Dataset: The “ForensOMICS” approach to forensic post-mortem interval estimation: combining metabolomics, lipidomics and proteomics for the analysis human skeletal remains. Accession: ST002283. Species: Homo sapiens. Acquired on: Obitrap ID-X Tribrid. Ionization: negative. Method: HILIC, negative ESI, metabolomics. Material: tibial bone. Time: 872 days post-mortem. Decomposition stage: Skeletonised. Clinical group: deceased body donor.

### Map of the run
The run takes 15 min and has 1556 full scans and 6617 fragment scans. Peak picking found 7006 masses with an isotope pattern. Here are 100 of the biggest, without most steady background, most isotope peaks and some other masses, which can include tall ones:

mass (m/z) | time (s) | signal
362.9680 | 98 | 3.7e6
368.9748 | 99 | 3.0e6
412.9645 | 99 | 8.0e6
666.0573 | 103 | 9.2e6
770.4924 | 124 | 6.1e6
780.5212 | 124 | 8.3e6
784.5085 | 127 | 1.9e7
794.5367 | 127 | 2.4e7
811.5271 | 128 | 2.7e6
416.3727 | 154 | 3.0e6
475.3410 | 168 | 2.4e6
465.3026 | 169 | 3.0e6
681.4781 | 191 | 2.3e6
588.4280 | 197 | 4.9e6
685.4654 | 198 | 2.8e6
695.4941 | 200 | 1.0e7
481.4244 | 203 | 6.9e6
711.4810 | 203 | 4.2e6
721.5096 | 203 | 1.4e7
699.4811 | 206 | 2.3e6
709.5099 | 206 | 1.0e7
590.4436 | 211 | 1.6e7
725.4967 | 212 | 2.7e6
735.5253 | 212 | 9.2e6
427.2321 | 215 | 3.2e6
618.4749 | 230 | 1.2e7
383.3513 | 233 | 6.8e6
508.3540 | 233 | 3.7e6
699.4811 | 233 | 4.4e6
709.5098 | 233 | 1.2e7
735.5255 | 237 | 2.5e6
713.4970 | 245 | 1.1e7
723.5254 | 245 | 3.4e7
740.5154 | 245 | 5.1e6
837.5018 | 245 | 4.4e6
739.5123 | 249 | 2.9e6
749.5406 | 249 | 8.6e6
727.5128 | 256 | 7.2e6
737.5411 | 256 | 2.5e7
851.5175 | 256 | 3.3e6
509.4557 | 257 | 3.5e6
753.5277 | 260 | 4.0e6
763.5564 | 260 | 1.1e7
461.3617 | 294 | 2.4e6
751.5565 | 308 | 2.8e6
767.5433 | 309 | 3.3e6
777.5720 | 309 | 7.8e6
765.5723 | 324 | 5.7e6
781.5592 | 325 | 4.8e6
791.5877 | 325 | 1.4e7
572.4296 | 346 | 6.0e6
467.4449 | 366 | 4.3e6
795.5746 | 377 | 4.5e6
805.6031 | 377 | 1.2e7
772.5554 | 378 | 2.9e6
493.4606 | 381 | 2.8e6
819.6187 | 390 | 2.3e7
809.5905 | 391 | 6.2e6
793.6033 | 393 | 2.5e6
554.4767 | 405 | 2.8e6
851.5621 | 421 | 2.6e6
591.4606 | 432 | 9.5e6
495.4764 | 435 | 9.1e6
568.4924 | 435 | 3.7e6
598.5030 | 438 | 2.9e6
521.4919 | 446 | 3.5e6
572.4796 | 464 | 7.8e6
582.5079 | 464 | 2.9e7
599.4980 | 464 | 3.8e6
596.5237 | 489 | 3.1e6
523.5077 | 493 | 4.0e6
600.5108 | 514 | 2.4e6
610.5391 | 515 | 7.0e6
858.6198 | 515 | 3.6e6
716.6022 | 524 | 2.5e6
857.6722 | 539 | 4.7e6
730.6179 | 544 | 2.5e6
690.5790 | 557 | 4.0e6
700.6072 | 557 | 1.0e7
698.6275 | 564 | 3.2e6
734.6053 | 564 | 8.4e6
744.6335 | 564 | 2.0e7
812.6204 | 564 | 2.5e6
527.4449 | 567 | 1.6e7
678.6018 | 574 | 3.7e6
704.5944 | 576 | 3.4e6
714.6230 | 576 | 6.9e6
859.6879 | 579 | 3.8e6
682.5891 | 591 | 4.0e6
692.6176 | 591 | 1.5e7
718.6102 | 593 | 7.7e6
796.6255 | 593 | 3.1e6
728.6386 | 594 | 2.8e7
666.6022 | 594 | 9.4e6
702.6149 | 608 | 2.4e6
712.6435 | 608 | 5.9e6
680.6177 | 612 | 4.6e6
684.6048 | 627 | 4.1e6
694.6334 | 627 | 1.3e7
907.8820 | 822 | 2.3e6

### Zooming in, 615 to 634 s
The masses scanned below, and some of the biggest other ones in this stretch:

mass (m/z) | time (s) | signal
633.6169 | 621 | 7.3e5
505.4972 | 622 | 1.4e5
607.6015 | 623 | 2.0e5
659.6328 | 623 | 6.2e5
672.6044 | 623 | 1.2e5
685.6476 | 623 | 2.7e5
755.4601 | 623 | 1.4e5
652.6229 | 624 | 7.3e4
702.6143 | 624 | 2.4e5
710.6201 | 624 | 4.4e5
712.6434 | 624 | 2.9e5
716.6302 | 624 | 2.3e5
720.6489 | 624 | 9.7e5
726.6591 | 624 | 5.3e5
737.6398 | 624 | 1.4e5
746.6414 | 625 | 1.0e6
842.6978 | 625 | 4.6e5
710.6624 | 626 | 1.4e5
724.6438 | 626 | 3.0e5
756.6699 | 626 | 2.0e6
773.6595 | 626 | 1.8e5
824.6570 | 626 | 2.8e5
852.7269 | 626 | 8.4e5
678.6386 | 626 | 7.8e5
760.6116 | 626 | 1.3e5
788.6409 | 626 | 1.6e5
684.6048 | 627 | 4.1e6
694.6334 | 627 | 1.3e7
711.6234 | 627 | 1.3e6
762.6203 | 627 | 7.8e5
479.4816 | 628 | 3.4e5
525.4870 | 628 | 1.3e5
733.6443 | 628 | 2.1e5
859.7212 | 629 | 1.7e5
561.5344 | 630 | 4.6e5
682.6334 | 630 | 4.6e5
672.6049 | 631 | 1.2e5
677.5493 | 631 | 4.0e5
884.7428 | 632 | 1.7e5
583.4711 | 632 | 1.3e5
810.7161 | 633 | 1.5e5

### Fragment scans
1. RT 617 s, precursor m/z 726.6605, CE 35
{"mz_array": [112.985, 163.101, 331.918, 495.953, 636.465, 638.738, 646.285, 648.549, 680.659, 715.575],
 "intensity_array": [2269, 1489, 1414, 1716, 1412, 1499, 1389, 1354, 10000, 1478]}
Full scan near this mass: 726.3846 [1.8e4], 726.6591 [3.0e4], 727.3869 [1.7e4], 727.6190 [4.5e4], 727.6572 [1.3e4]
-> The ion is C44H88NO6-. A better scan would help confirm this. Some main peaks are unassigned, so the spectrum may be mixed.

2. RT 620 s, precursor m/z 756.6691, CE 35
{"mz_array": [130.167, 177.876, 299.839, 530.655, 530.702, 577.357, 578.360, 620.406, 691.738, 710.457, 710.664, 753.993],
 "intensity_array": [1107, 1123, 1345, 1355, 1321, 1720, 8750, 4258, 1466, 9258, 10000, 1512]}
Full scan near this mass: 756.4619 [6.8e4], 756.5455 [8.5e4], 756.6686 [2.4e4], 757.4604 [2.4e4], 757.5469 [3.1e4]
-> Tentative composition C45H90NO7-. Some main peaks are unassigned, so the spectrum may be mixed. The spectrum may be mixed.

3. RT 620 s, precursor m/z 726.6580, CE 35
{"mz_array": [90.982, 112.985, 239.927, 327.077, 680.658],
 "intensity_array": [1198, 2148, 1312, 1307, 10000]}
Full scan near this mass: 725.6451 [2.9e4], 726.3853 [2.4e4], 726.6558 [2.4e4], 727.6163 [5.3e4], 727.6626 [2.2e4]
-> Tentative composition C44H88NO6-. The spectrum may be mixed.

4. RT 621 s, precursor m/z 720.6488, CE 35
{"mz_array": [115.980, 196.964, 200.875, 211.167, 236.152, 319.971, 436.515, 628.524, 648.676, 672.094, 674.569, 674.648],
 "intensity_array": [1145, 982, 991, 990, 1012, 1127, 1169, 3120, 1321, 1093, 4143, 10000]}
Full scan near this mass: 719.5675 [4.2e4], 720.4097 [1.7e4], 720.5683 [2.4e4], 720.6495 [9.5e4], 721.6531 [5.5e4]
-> The ion is C45H86NO5-. Some main peaks are unassigned, so the spectrum may be mixed.

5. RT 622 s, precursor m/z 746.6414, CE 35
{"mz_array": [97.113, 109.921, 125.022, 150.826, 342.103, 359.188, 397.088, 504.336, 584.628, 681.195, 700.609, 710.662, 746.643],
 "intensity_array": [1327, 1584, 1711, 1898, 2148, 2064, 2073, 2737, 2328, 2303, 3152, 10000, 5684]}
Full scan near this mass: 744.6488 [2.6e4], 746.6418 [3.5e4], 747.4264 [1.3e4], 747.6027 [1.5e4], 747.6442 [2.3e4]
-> Appears at about the same time as scan 2, and the two masses fit one molecule, C44H89NO5, as [M+HCOO]- there and [M+Cl]- here. So this ion is probably C44H89ClNO5-.

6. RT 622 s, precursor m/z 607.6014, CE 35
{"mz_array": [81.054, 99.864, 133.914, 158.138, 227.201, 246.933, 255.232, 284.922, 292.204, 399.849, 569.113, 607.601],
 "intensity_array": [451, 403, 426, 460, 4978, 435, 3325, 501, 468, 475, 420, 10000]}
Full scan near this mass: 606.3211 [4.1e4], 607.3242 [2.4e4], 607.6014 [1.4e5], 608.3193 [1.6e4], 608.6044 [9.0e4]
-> Formula candidates: C40H79O3-, score 0.62. If right, neutral C40H80O3, [M-H]-. If C40H79O3-: peaks explained: 255.232 C16H31O2-, 227.201 C14H27O2-. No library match.

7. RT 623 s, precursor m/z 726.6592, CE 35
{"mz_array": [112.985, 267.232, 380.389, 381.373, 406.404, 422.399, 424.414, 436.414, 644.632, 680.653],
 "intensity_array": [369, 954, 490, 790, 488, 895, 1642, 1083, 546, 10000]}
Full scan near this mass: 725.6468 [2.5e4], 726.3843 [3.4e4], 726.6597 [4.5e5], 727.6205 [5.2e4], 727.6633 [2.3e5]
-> The ion is C44H88NO6-.
Peak formulas, by exact mass: 680.653 C43H86NO4- (CH2O2 lost); 644.632 C43H82NO2-; 436.414 C28H54NO2-; 424.414 C27H54NO2-; 422.399 C27H52NO2-; 406.404 C27H52NO-; 381.373 C25H49O2-; 380.389 C25H50NO-; 267.232 C17H31O2-

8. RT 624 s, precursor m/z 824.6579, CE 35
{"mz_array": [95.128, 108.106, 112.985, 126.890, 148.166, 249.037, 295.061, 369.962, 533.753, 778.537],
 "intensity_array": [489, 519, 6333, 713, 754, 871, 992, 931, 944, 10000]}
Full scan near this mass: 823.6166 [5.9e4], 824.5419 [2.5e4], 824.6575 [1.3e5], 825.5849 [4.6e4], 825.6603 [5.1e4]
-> Comes out with scan 2, and together they fit one molecule, C44H89NO5, as [M+HCOO]- there and [M+HCOO+HCOONa]- here. The ion is then C46H91NNaO9-.

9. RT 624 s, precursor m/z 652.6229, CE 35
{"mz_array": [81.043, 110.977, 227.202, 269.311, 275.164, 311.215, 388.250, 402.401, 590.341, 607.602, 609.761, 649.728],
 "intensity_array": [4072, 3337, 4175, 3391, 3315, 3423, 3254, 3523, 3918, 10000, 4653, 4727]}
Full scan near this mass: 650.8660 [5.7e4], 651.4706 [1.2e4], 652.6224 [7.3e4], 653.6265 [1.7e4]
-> Tentative composition C41H82NO4-. Some main peaks are unassigned, so the spectrum may be mixed.

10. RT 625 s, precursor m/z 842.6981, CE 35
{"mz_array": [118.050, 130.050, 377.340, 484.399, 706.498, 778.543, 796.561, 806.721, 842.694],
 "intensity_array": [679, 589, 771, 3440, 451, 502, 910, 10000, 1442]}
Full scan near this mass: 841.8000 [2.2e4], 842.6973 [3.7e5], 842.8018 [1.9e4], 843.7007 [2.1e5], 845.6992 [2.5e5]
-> Neutral losses: HCl to 806.721. No confident formula. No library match.

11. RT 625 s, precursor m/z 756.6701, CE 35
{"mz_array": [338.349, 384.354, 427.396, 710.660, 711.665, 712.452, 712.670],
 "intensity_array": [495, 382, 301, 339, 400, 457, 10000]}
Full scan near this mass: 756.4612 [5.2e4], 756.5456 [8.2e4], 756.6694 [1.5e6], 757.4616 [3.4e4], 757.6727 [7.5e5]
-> The ion is C45H90NO7-. A better scan would help confirm this.

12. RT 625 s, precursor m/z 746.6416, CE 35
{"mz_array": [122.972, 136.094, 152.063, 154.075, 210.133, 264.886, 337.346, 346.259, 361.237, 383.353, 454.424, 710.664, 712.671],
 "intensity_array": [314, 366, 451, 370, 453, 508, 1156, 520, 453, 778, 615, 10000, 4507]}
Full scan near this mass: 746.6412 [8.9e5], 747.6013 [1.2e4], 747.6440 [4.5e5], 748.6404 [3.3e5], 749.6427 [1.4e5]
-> Comes out with scan 2, and the two masses fit one molecule, C44H89NO5, as [M+HCOO]- there and [M+Cl]- here. Lipid Cer 44:0;O4 (C44H89NO5, [M+Cl]-); chains and positions are not fixed. A better scan would help confirm this.
Peak formulas, by exact mass: 710.664 C44H88NO5- (HCl lost); 454.424 C28H56NO3-; 346.259 C18H36NO5-; 337.346 C23H45O-; 210.133 C8H20NO5-

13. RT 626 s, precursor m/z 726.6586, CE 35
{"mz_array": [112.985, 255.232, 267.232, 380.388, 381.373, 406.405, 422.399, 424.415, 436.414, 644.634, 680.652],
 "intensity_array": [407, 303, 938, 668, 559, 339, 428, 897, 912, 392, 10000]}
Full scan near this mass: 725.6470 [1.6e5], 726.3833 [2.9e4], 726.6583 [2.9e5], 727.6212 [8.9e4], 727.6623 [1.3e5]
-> The ion is C44H88NO6-.
Peak formulas, by exact mass: 680.652 C43H86NO4- (CH2O2 lost); 436.414 C28H54NO2-; 424.415 C27H54NO2-; 422.399 C27H52NO2-; 381.373 C25H49O2-; 380.388 C25H50NO-; 267.232 C17H31O2-

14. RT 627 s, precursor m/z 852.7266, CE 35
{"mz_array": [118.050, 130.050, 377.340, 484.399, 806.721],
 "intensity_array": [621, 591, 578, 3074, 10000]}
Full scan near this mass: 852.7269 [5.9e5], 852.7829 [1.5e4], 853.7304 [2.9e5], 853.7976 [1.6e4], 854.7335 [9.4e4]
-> Tentative composition C51H98NO8-.
Peak formulas, by exact mass: 806.721 C50H96NO6- (CH2O2 lost); 484.399 C28H54NO5-; 377.340 C25H45O2-; 130.050 C5H8NO3-; 118.050 C4H8NO3-

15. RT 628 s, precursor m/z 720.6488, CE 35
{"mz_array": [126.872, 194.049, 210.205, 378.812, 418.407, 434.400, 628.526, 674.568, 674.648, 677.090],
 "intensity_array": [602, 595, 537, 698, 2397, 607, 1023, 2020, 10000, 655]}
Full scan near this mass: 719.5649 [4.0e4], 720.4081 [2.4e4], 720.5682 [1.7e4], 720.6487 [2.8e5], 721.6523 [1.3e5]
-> The ion is C45H86NO5-.

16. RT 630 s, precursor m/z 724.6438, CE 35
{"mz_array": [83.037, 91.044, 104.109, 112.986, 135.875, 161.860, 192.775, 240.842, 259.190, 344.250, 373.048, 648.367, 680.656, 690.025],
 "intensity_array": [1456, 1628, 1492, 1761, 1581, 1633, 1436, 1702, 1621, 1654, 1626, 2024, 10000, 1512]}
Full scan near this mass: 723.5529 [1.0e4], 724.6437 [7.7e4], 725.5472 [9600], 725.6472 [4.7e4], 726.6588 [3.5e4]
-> The ion is C44H86NO6-. A better scan would help confirm this.

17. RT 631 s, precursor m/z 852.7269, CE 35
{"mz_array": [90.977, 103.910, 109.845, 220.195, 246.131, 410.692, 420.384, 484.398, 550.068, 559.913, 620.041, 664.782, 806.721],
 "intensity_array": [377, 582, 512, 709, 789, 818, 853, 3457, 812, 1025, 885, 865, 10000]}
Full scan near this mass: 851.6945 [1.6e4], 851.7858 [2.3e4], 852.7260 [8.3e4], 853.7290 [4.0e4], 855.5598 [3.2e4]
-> Tentative composition C51H98NO8-.
Peak formulas, by exact mass: 806.721 C50H96NO6- (CH2O2 lost); 484.398 C28H54NO5-

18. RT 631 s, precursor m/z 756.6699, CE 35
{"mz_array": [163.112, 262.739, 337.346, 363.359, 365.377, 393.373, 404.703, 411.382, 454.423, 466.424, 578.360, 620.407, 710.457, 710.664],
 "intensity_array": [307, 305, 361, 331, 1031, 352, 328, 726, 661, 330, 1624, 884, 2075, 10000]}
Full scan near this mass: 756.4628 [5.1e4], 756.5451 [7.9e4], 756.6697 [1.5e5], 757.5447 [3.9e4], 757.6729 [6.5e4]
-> Comes out with scan 12, and the two masses fit one molecule, C44H89NO5, as [M+Cl]- there and [M+HCOO]- here. That would make the ion C45H90NO7-.
Peak formulas, by exact mass: 710.664 C44H88NO5- (CH2O2 lost); 454.423 C28H56NO3-; 411.382 C26H51O3-; 365.377 C25H49O-

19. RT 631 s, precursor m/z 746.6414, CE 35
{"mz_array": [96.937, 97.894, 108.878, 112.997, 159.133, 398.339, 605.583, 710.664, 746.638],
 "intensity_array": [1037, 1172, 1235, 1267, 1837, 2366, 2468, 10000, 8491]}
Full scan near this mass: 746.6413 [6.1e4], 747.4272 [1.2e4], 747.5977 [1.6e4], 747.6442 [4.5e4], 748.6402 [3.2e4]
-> Comes out with scan 2, and the two masses fit one molecule, C44H89NO5, as [M+HCOO]- there and [M+Cl]- here. Lipid Cer 44:0;O4 (C44H89NO5, [M+Cl]-); chains and positions are not fixed. A better scan would help confirm this.
Peak formulas, by exact mass: 746.638 C44H89ClNO5- precursor; 710.664 C44H88NO5- (HCl lost)

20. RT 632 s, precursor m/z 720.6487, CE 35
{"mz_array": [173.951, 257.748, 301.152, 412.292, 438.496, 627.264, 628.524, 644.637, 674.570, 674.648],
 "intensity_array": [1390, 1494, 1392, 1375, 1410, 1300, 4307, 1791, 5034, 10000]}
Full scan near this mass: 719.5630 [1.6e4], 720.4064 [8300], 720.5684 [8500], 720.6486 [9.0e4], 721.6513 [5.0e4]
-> The ion is C45H86NO5-. Some main peaks are unassigned, so the spectrum may be mixed.

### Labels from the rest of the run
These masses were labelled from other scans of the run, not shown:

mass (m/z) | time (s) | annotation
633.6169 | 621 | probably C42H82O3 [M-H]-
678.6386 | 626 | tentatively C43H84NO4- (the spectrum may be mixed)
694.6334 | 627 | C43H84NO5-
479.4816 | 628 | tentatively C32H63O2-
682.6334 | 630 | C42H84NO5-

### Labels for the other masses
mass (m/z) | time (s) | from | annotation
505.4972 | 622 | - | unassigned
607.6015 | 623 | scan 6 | unassigned
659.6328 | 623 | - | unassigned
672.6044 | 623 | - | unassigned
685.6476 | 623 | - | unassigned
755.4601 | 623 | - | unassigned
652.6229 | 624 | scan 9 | tentatively C41H82NO4- (the spectrum may be mixed)
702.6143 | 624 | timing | probably [M+Cl]- of the molecule that gives 726.6591 (C42H85NO4)
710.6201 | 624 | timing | probably [M+Cl]- of the molecule that gives 720.6489 (C44H85NO3)
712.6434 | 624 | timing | probably [M+HCOO]- of the molecule that gives 726.6591 (C42H85NO4)
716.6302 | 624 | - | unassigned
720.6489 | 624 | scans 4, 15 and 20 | probably C45H86NO5- (the spectrum may be mixed), which with 710.6201 and 737.6398 fits [M+HCOO]- of C44H85NO3
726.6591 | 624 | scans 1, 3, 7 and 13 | probably C44H88NO6- (the spectrum may be mixed), which with 712.6434 and 702.6143 fits [M+CH3COO]- of C42H85NO4
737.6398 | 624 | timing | probably [M+NO3]- of the molecule that gives 720.6489 (C44H85NO3)
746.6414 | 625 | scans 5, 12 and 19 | likely Cer 44:0;O4, C44H89NO5 [M+Cl]-
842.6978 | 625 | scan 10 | unassigned
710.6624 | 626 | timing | probably [M-H]- of the molecule that gives 746.6414 (likely Cer 44:0;O4)
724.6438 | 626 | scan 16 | probably C44H86NO6-
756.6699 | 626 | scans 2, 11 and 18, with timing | probably [M+HCOO]- of the molecule that gives 746.6414 (likely Cer 44:0;O4)
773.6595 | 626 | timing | probably [M+NO3]- of the molecule that gives 746.6414 (likely Cer 44:0;O4)
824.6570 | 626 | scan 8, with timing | tentatively C46H91NNaO9- (the spectrum may be mixed), though it may just be [M+CF3COO]- of the molecule that gives 746.6414 (likely Cer 44:0;O4)
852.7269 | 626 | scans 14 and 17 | tentatively C51H98NO8-
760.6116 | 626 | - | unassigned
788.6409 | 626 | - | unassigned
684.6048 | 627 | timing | probably [M+Cl]- of the molecule that gives 694.6334 (C42H83NO3)
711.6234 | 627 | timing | probably [M+NO3]- of the molecule that gives 694.6334 (C42H83NO3)
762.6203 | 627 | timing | probably [M+HCOO+HCOONa]- of the molecule that gives 694.6334 (C42H83NO3)
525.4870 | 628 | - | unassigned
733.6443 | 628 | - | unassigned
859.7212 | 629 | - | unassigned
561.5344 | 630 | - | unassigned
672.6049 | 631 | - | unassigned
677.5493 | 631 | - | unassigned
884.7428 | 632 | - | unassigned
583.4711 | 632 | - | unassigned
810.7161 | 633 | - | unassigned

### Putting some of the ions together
- At 624 s, 3 masses probably come from one molecule, C44H85NO3: 720.6489 [M+HCOO]-, 710.6201 [M+Cl]- and 737.6398 [M+NO3]-.
- At 624 s, 3 masses probably come from one molecule, C42H85NO4: 726.6591 [M+CH3COO]-, 712.6434 [M+HCOO]- and 702.6143 [M+Cl]-.
- At 625 s, 4 masses probably come from one molecule, likely Cer 44:0;O4 (C44H89NO5): 746.6414 [M+Cl]-, 710.6624 [M-H]-, 756.6699 [M+HCOO]- and 773.6595 [M+NO3]-.
- At 627 s, 4 masses probably come from one molecule, C42H83NO3: 694.6334 [M+HCOO]-, 684.6048 [M+Cl]-, 711.6234 [M+NO3]- and 762.6203 [M+HCOO+HCOONa]-.